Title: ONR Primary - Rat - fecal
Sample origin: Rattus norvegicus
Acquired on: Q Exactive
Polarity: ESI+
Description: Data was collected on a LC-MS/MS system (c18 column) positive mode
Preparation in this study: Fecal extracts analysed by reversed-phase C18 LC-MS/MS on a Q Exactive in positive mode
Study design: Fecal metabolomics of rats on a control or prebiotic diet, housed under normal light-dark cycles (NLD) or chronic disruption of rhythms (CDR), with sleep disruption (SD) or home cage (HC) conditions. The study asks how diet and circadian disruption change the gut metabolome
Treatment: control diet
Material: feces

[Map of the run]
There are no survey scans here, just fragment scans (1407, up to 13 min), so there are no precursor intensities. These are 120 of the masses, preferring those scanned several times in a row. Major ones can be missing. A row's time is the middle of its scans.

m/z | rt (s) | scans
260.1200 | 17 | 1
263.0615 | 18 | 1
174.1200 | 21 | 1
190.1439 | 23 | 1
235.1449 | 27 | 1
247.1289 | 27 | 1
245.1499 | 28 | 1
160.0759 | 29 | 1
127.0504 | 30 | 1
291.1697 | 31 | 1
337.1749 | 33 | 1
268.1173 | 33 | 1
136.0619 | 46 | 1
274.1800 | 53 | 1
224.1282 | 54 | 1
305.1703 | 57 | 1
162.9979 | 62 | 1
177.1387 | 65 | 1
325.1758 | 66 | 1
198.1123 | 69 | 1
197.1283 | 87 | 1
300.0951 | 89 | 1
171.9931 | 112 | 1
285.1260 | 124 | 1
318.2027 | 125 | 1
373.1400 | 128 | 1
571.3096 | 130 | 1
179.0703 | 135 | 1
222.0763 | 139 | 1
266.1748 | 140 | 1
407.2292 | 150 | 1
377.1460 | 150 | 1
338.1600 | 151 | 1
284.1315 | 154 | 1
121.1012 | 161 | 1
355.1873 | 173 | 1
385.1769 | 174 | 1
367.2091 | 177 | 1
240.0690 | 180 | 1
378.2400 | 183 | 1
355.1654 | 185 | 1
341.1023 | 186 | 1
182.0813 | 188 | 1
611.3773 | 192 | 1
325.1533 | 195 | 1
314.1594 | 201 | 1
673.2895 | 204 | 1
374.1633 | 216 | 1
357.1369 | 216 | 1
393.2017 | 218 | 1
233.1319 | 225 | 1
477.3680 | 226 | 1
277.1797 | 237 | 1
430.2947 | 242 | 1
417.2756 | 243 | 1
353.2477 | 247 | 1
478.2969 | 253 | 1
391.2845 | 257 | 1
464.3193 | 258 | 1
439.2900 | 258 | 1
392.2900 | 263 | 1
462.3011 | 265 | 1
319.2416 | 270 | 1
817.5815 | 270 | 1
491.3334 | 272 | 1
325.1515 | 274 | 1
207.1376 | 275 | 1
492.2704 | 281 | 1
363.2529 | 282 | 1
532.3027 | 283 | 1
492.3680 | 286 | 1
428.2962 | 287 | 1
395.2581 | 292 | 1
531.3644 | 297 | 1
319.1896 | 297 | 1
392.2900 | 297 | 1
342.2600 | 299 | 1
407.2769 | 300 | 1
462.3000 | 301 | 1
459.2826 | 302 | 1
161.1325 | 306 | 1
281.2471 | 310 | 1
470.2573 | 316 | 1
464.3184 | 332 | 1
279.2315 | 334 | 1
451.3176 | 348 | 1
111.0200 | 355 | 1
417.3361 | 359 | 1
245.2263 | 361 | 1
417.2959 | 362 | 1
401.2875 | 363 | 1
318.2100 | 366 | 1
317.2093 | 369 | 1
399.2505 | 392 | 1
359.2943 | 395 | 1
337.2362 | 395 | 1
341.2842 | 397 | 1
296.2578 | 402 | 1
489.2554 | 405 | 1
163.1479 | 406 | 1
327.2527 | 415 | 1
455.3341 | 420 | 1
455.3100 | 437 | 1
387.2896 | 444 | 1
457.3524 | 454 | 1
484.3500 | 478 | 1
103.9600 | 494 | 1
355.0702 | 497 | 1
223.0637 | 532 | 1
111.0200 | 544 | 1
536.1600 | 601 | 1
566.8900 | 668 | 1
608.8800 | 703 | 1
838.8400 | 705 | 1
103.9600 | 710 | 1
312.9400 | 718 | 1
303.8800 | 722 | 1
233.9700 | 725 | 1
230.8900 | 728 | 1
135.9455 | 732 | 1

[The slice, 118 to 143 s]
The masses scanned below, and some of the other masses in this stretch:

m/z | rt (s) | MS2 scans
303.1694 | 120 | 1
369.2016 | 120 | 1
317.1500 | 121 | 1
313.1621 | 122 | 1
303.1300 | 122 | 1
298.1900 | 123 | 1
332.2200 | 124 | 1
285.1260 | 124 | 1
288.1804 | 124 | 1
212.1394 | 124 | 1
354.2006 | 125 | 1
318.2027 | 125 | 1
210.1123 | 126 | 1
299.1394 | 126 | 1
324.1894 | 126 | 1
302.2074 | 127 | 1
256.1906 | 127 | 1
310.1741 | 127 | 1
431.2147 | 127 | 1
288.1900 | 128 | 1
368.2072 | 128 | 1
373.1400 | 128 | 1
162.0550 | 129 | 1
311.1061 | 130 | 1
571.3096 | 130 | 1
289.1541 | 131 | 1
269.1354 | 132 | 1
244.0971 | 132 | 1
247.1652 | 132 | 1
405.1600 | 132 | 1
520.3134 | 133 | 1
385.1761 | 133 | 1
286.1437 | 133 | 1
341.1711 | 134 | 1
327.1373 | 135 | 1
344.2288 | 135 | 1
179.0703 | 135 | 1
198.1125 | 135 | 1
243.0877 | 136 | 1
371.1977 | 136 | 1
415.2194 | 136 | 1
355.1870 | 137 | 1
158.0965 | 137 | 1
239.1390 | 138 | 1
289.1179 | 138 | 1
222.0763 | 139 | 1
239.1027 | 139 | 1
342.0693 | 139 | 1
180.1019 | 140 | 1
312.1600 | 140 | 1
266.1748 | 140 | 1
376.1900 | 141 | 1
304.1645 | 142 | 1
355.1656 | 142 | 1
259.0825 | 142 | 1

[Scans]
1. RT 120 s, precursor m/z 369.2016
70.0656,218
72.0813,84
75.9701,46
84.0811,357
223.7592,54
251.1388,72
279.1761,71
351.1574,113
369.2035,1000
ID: Small ions: 84.0811 C5H10N+, 72.0813 C4H10N+, 70.0656 C4H8N+. Commonly read as 84.0811 (lysine or pipecolate immonium), 70.0656 (proline immonium), though other structures fit. Formula: undetermined. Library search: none.

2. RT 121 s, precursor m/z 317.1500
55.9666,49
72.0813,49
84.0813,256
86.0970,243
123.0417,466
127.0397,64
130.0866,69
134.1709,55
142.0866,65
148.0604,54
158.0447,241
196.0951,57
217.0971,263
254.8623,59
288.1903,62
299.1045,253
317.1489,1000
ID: Small ions: 130.0866 C6H12NO2+, 127.0397 C6H7O3+, 86.0970 C5H12N+, 84.0813 C5H10N+, 72.0813 C4H10N+. Commonly read as 86.0970 (leucine or isoleucine immonium), 84.0813 (lysine or pipecolate immonium), though other structures fit. Formula: undetermined. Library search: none.

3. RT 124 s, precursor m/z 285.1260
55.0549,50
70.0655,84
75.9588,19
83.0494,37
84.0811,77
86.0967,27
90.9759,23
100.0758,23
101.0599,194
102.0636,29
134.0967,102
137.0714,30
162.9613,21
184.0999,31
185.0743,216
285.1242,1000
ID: Ranked ion formulas (unconfirmed): C13H21N2O3S+ 0.60. Top candidate: [M+H]+ of C13H20N2O3S. Assuming C13H21N2O3S+: assigned product ions: 185.0743 C8H13N2OS+, 137.0714 C7H9N2O+, 134.0967 C9H12N+, 101.0599 C5H9O2+, 100.0758 C5H10NO+, 86.0967 C5H12N+, 84.0811 C5H10N+, 83.0494 C5H7O+, 70.0655 C4H8N+, 55.0549 C4H7+. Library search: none.

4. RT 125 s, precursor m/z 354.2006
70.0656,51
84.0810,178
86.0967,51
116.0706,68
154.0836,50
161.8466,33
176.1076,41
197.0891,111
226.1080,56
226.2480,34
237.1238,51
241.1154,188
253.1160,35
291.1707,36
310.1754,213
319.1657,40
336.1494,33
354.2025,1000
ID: Likely formula C15H29N3O5 ([M+Na]+, ion C15H29N3NaO5+). A better scan would help confirm this. Confidence 0.89.
Peaks:
- m/z 70.0656 C4H8N+
- m/z 84.0810 C5H10N+
- m/z 86.0967 C5H12N+
- m/z 116.0706 C5H10NO2+
- m/z 154.0836 C6H13NNaO2+
- m/z 176.1076 C11H14NO+
- m/z 197.0891 C7H14N2NaO3+
- m/z 226.1080 C11H16NO4+
- m/z 237.1238 C12H17N2O3+
- m/z 241.1154 C9H18N2NaO4+
- m/z 253.1160 C10H18N2NaO4+
- m/z 354.2025 C15H29N3NaO5+ precursor

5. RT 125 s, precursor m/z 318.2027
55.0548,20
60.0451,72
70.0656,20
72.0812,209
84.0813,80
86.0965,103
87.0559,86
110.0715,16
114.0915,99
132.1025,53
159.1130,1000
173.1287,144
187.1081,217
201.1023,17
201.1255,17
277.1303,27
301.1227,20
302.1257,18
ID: Likely formula C14H27N3O5 ([M+H]+, ion C14H28N3O5+). Confidence 0.98.
Peaks:
- m/z 60.0451 C2H6NO+
- m/z 72.0812 C4H10N+
- m/z 84.0813 C5H10N+
- m/z 86.0965 C5H12N+
- m/z 87.0559 C3H7N2O+
- m/z 114.0915 C6H12NO+
- m/z 132.1025 C6H14NO2+
- m/z 159.1130 C7H15N2O2+
- m/z 173.1287 C8H17N2O2+
- m/z 187.1081 C8H15N2O3+
Candidates for C14H27N3O5 [M+H]+, with the chance of each:
- Ser-Val-Leu, CC(C)CC(NC(=O)C(NC(=O)C(N)CO)C(C)C)C(=O)O (0.15)
- Ser-Val-Ile, CCC(C)C(NC(=O)C(NC(=O)C(N)CO)C(C)C)C(=O)O (0.12)
- not listed (0.73)

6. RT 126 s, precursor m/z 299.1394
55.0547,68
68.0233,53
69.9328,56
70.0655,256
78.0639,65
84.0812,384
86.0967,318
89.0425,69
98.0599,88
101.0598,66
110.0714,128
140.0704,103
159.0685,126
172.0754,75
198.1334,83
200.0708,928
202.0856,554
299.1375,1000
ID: Level 4: C17H18N2O3 | [M+H]+.
Peaks:
- m/z 55.0547 C4H7+
- m/z 70.0655 C4H8N+
- m/z 84.0812 C5H10N+
- m/z 86.0967 C5H12N+
- m/z 98.0599 C5H8NO+
- m/z 101.0598 C5H9O2+
- m/z 140.0704 C7H10NO2+
- m/z 159.0685 C10H9NO+•
- m/z 172.0754 C11H10NO+
- m/z 200.0708 C12H10NO2+ (loss of C5H9NO)
- m/z 202.0856 C12H12NO2+ (loss of C5H7NO)
- m/z 299.1375 C17H19N2O3+ precursor

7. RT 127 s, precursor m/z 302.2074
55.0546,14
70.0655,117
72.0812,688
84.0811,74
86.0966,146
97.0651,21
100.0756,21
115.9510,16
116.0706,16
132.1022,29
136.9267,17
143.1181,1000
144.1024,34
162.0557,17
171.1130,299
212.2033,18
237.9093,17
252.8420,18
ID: Likely formula C14H27N3O4 ([M+H]+, ion C14H28N3O4+). Confidence 0.98.
Peaks:
- m/z 70.0655 C4H8N+
- m/z 72.0812 C4H10N+
- m/z 84.0811 C5H10N+
- m/z 86.0966 C5H12N+
- m/z 143.1181 C7H15N2O+
- m/z 171.1130 C8H15N2O2+
Candidates for C14H27N3O4 [M+H]+, with the chance of each:
- Ala-Val-Ile, CCC(C)C(NC(=O)C(NC(=O)C(C)N)C(C)C)C(=O)O (0.18)
- Ala-Val-Leu, CC(C)CC(NC(=O)C(NC(=O)C(C)N)C(C)C)C(=O)O (0.12)
- not listed (0.70)

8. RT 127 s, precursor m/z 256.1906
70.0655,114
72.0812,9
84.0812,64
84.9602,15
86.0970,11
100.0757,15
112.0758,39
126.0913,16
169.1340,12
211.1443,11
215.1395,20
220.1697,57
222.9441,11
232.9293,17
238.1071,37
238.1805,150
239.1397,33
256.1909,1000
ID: Ion formula C14H26NO3+; adduct and structure open. Confidence 0.96.
Peaks:
- m/z 70.0655 C4H8N+
- m/z 72.0812 C4H10N+
- m/z 84.0812 C5H10N+
- m/z 86.0970 C5H12N+
- m/z 100.0757 C5H10NO+
- m/z 112.0758 C6H10NO+
- m/z 126.0913 C7H12NO+
- m/z 220.1697 C14H22NO+ (loss of 2 H2O)
- m/z 238.1805 C14H24NO2+ (loss of H2O)
- m/z 256.1909 C14H26NO3+ precursor

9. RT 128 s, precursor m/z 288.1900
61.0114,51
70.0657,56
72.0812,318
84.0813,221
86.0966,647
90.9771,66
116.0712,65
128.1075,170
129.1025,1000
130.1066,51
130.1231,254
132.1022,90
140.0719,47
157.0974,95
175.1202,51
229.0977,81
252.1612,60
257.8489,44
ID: Likely formula C13H25N3O4 ([M+H]+, ion C13H26N3O4+). Confidence 0.92.
Peaks:
- m/z 70.0657 C4H8N+
- m/z 72.0812 C4H10N+
- m/z 84.0813 C5H10N+
- m/z 86.0966 C5H12N+
- m/z 116.0712 C5H10NO2+
- m/z 128.1075 C7H14NO+
- m/z 129.1025 C6H13N2O+
- m/z 130.1231 C7H16NO+
- m/z 132.1022 C6H14NO2+
- m/z 157.0974 C7H13N2O2+
Candidates for C13H25N3O4 [M+H]+, with the chance of each:
- Gly-Ile-Val, CCC(C)C(NC(=O)CN)C(=O)NC(C(=O)O)C(C)C (0.07)
- Gly-Val-Ile, CCC(C)C(NC(=O)C(NC(=O)CN)C(C)C)C(=O)O (0.06)
- not listed (0.87)

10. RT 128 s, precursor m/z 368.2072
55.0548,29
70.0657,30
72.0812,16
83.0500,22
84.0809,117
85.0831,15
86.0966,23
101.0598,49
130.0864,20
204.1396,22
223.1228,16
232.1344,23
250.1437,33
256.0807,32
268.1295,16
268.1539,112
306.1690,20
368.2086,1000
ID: Ranked ion formulas (unconfirmed): C19H30NO6+ 0.81. Assuming C19H30NO6+: assigned product ions: 306.1690 C17H24NO4+, 268.1539 C14H22NO4+, 256.0807 C11H14NO6+, 250.1437 C14H20NO3+, 232.1344 C14H18NO2+, 204.1396 C13H18NO+, 101.0598 C5H9O2+, 83.0500 C5H7O+, 55.0548 C4H7+. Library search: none.

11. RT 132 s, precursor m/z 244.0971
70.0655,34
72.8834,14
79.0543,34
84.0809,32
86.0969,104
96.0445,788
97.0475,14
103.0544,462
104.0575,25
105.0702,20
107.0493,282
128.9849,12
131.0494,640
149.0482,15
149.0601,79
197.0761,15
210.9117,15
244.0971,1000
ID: Ion formula C14H14NO3+; adduct and structure open. Confidence 0.94.
Peaks:
- m/z 70.0655 C4H8N+
- m/z 79.0543 C6H7+
- m/z 96.0445 C5H6NO+
- m/z 103.0544 C8H7+
- m/z 107.0493 C7H7O+
- m/z 131.0494 C9H7O+
- m/z 149.0601 C9H9O2+ (loss of C5H5NO)
- m/z 244.0971 C14H14NO3+ precursor

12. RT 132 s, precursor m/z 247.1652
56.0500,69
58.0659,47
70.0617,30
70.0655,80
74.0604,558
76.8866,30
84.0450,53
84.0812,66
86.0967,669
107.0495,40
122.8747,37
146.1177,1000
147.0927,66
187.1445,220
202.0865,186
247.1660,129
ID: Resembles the [M+H]+ spectrum of Thr-Ile (CCC(C)C(NC(=O)C(N)C(C)O)C(=O)O, m/z 233.1496); the precursor differs by +CH2. (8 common, 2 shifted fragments) That gives C11H22N2O4 ([M+H]+). The scaffold is a hypothesis.
Peaks:
- m/z 56.0500 C3H6N+
- m/z 58.0659 C3H8N+
- m/z 70.0655 C4H8N+
- m/z 74.0604 C3H8NO+
- m/z 84.0450 C4H6NO+
- m/z 84.0812 C5H10N+
- m/z 86.0967 C5H12N+
- m/z 146.1177 C7H16NO2+
- m/z 187.1445 C9H19N2O2+ (loss of C2H4O2)
- m/z 247.1660 C11H23N2O4+ precursor

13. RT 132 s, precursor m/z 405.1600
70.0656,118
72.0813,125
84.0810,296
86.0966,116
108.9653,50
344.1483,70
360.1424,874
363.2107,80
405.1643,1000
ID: Small ions: 86.0966 C5H12N+, 84.0810 C5H10N+, 72.0813 C4H10N+, 70.0656 C4H8N+. Commonly read as 84.0810 (lysine or pipecolate immonium), though other structures fit. Formula: undetermined. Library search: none.

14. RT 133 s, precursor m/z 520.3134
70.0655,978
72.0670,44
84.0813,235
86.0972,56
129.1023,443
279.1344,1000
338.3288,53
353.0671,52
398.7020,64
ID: Likely formula C26H41N5O6 ([M+H]+, ion C26H42N5O6+). Confidence 0.73.
Peaks:
- m/z 70.0655 C4H8N+
- m/z 84.0813 C5H10N+
- m/z 86.0972 C5H12N+
- m/z 129.1023 C6H13N2O+
- m/z 279.1344 C14H19N2O4+
Candidates for C26H41N5O6 [M+H]+, with the chance of each:
- CCC(C)C(NC(=O)C(N)CCCCN)C(=O)N1CCCC1C(=O)NC(Cc1ccc(O)cc1)C(=O)O (in silico) (0.11)
- CCC(C)C(N)C(=O)NC(CCCCN)C(=O)N1CCCC1C(=O)NC(Cc1ccc(O)cc1)C(=O)O (in silico) (0.03)
- not listed (0.86)

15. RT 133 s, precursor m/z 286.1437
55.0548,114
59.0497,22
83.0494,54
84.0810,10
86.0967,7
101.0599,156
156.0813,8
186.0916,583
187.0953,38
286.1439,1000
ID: Ion formula C17H20NO3+; adduct and structure open. Confidence 1.00.
Peaks:
- m/z 55.0548 C4H7+
- m/z 83.0494 C5H7O+
- m/z 101.0599 C5H9O2+
- m/z 186.0916 C12H12NO+
- m/z 286.1439 C17H20NO3+ precursor

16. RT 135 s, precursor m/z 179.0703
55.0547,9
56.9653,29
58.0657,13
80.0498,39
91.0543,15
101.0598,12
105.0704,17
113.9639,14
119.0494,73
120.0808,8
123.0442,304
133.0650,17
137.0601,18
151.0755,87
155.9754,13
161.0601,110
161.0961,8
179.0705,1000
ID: Likely formula C10H10O3 ([M+H]+, ion C10H11O3+). Confidence 0.93.
Peaks:
- m/z 91.0543 C7H7+ (loss of C3H4O3)
- m/z 105.0704 C8H9+ (loss of C2H2O3)
- m/z 119.0494 C8H7O+ (loss of C2H4O2)
- m/z 123.0442 C7H7O2+ (loss of C3H4O)
- m/z 133.0650 C9H9O+ (loss of CH2O2)
- m/z 137.0601 C8H9O2+ (loss of C2H2O)
- m/z 151.0755 C9H11O2+ (loss of CO)
- m/z 161.0601 C10H9O2+ (loss of H2O)
- m/z 179.0705 C10H11O3+ precursor
Candidates for C10H10O3 [M+H]+, with the chance of each:
- 5,6-dihydroxy-2-methyl-2,3-dihydroinden-1-one, CC1Cc2cc(O)c(O)cc2C1=O (0.17)
- 3-(3,4-dihydroxyphenyl)-2-methylprop-2-enal, CC(C=O)=Cc1ccc(O)c(O)c1 (0.04)
- 6,7-dihydroxy-3,4-dihydro-2H-naphthalen-1-one, O=C1CCCc2cc(O)c(O)cc21 (0.03)
- not listed (0.76)

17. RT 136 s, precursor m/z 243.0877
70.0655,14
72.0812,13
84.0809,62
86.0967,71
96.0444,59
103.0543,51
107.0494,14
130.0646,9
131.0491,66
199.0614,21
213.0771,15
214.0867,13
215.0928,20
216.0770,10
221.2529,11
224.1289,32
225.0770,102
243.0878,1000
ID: Tentative composition C12H11N4O2+. Confidence 0.51.
Peaks:
- m/z 96.0444 C5H6NO+
- m/z 103.0543 C8H7+
- m/z 107.0494 C7H7O+
- m/z 130.0646 C9H8N+
- m/z 131.0491 C9H7O+
- m/z 199.0614 C10H7N4O+ (loss of C2H4O)
- m/z 213.0771 C11H9N4O+ (loss of CH2O)
- m/z 215.0928 C11H11N4O+ (loss of CO)
- m/z 216.0770 C11H10N3O2+ (loss of HCN)
- m/z 225.0770 C12H9N4O+ (loss of H2O)
- m/z 243.0878 C12H11N4O2+ precursor

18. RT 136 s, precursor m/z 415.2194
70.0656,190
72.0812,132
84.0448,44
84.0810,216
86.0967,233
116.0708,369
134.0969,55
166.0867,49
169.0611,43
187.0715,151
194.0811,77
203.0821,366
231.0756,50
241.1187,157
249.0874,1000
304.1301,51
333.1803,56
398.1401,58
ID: Small ions: 134.0969 C9H12N+, 116.0708 C5H10NO2+, 86.0967 C5H12N+, 84.0810 C5H10N+, 72.0812 C4H10N+, 70.0656 C4H8N+. Commonly read as 86.0967 (leucine or isoleucine immonium), 84.0810 (lysine or pipecolate immonium), 70.0656 (proline immonium), though other structures fit. Formula: undetermined. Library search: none.

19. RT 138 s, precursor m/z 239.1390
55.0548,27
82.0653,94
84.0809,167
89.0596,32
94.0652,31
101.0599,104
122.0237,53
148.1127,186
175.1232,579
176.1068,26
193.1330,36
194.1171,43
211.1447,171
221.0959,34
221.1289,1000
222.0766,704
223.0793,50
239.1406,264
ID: Likely formula C12H18N2O3 ([M+H]+, ion C12H19N2O3+). Confidence 0.91.
Peaks:
- m/z 82.0653 C5H8N+
- m/z 84.0809 C5H10N+
- m/z 101.0599 C5H9O2+
- m/z 122.0237 C6H4NO2+
- m/z 148.1127 C10H14N+ (loss of C2H5NO3)
- m/z 175.1232 C11H15N2+ (loss of CH2O2 + H2O)
- m/z 194.1171 C11H16NO2+ (loss of CH3NO)
- m/z 211.1447 C11H19N2O2+ (loss of CO)
- m/z 221.1289 C12H17N2O2+ (loss of H2O)
- m/z 239.1406 C12H19N2O3+ precursor

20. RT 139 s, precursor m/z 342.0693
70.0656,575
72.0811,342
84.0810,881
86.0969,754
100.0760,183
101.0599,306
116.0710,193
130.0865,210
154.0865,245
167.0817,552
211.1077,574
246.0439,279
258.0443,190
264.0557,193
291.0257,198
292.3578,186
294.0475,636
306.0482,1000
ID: Mass differences fit 2 H2O to 306.0482. Small ions: 116.0710 C5H10NO2+, 100.0760 C5H10NO+, 86.0969 C5H12N+, 84.0810 C5H10N+, 72.0811 C4H10N+, 70.0656 C4H8N+. Commonly read as 86.0969 (leucine or isoleucine immonium), 84.0810 (lysine or pipecolate immonium), 70.0656 (proline immonium), though other structures fit. Formula: undetermined. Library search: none.

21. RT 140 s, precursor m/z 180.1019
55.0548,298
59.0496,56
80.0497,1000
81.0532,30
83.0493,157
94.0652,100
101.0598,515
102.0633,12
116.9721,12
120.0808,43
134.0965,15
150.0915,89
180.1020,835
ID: Ion formula C10H14NO2+; adduct and structure open. Confidence 1.00.
Peaks:
- m/z 55.0548 C4H7+
- m/z 59.0496 C3H7O+
- m/z 80.0497 C5H6N+
- m/z 83.0493 C5H7O+ (loss of C5H7NO)
- m/z 94.0652 C6H8N+ (loss of C4H6O2)
- m/z 101.0598 C5H9O2+ (loss of C5H5N)
- m/z 120.0808 C8H10N+ (loss of C2H4O2)
- m/z 150.0915 C9H12NO+ (loss of CH2O)
- m/z 180.1020 C10H14NO2+ precursor
Candidates for C10H14NO2 [M]+, with the chance of each:
- carboxybutylpyridinium, O=C(O)CCCC[n+]1ccccc1 (0.29)
- not listed (0.71)

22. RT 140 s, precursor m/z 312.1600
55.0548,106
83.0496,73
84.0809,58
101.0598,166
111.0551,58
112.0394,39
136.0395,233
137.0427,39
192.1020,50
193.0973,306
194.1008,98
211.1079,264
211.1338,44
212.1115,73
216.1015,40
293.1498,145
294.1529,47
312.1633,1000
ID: Tentative composition C19H22NO3+. A better scan would help confirm this.

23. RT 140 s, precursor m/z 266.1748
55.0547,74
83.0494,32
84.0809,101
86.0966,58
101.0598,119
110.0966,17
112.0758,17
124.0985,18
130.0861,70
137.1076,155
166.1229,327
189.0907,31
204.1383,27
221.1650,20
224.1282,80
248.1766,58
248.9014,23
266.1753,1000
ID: Ion formula C15H24NO3+; adduct and structure open. Confidence 0.99.
Peaks:
- m/z 55.0547 C4H7+
- m/z 83.0494 C5H7O+
- m/z 84.0809 C5H10N+
- m/z 86.0966 C5H12N+
- m/z 101.0598 C5H9O2+
- m/z 110.0966 C7H12N+
- m/z 112.0758 C6H10NO+
- m/z 130.0861 C6H12NO2+
- m/z 166.1229 C10H16NO+
- m/z 189.0907 C12H13O2+
- m/z 204.1383 C13H18NO+ (loss of C2H6O2)
- m/z 224.1282 C12H18NO3+ (loss of C3H6)
- m/z 266.1753 C15H24NO3+ precursor

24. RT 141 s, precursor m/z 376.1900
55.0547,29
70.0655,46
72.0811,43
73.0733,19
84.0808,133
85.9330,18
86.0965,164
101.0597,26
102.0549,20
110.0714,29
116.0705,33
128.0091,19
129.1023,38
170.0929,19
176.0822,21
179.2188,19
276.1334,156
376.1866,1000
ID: Small ions: 116.0705 C5H10NO2+, 102.0549 C4H8NO2+, 86.0965 C5H12N+, 84.0808 C5H10N+, 72.0811 C4H10N+, 70.0655 C4H8N+, 55.0547 C4H7+. Commonly read as 86.0965 (leucine or isoleucine immonium), 84.0808 (lysine or pipecolate immonium), 70.0655 (proline immonium), though other structures fit. Ranked ion formulas (unconfirmed): C16H30N3O5S+ 0.11. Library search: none.

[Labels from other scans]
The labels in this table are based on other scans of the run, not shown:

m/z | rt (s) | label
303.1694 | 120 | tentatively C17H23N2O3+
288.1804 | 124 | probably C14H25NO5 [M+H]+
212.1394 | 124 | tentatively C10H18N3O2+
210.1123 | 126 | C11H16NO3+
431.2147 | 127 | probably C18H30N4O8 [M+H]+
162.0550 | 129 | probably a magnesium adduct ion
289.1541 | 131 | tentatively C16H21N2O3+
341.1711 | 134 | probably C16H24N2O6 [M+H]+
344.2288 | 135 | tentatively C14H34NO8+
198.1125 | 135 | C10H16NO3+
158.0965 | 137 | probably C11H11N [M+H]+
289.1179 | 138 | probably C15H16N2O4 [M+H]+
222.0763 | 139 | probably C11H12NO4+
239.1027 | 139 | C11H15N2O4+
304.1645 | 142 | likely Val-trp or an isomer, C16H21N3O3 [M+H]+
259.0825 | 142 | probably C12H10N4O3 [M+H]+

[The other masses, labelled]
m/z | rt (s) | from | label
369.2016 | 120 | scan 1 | unknown
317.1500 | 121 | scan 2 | unknown
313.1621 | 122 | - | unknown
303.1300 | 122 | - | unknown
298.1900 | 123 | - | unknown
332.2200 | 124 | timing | probably [M+H]+ of the molecule that gives 354.2006 (C15H29N3O5)
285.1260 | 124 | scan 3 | unknown
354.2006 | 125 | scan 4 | probably C15H29N3O5 [M+Na]+
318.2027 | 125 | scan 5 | probably C14H27N3O5 [M+H]+
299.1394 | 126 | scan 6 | probably C17H18N2O3 [M+H]+
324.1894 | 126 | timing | probably [M+Na]+ of the molecule that gives 302.2074 (C14H27N3O4)
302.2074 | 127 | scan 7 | probably C14H27N3O4 [M+H]+
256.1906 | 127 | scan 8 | C14H26NO3+
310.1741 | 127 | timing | probably [M+Na]+ of the molecule that gives 288.1900 (C13H25N3O4)
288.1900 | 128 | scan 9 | probably C13H25N3O4 [M+H]+
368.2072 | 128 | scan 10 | unknown
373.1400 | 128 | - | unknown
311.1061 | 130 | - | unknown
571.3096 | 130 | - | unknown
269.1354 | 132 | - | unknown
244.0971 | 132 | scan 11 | C14H14NO3+
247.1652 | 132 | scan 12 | probably C11H22N2O4 [M+H]+
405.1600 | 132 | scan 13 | unknown
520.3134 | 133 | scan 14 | probably C26H41N5O6 [M+H]+
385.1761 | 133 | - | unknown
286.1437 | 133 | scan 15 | C17H20NO3+
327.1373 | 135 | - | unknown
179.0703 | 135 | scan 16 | probably C10H10O3 [M+H]+
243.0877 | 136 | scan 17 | tentatively C12H11N4O2+
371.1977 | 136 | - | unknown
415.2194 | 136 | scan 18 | unknown
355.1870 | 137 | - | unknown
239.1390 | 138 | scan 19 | probably C12H18N2O3 [M+H]+
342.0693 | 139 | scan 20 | unknown
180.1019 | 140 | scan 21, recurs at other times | C10H14NO2+ (perhaps background, or a peak's tail)
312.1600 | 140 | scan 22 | tentatively C19H22NO3+
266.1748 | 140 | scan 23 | C15H24NO3+
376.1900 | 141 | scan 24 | unknown
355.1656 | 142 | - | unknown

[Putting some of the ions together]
- At 125 s, 2 masses probably come from one molecule, C15H29N3O5: 354.2006 [M+Na]+ and 332.2200 [M+H]+.
- At 127 s, 2 masses probably come from one molecule, C14H27N3O4: 302.2074 [M+H]+ and 324.1894 [M+Na]+.
- At 128 s, 2 masses probably come from one molecule, C13H25N3O4: 288.1900 [M+H]+ and 310.1741 [M+Na]+.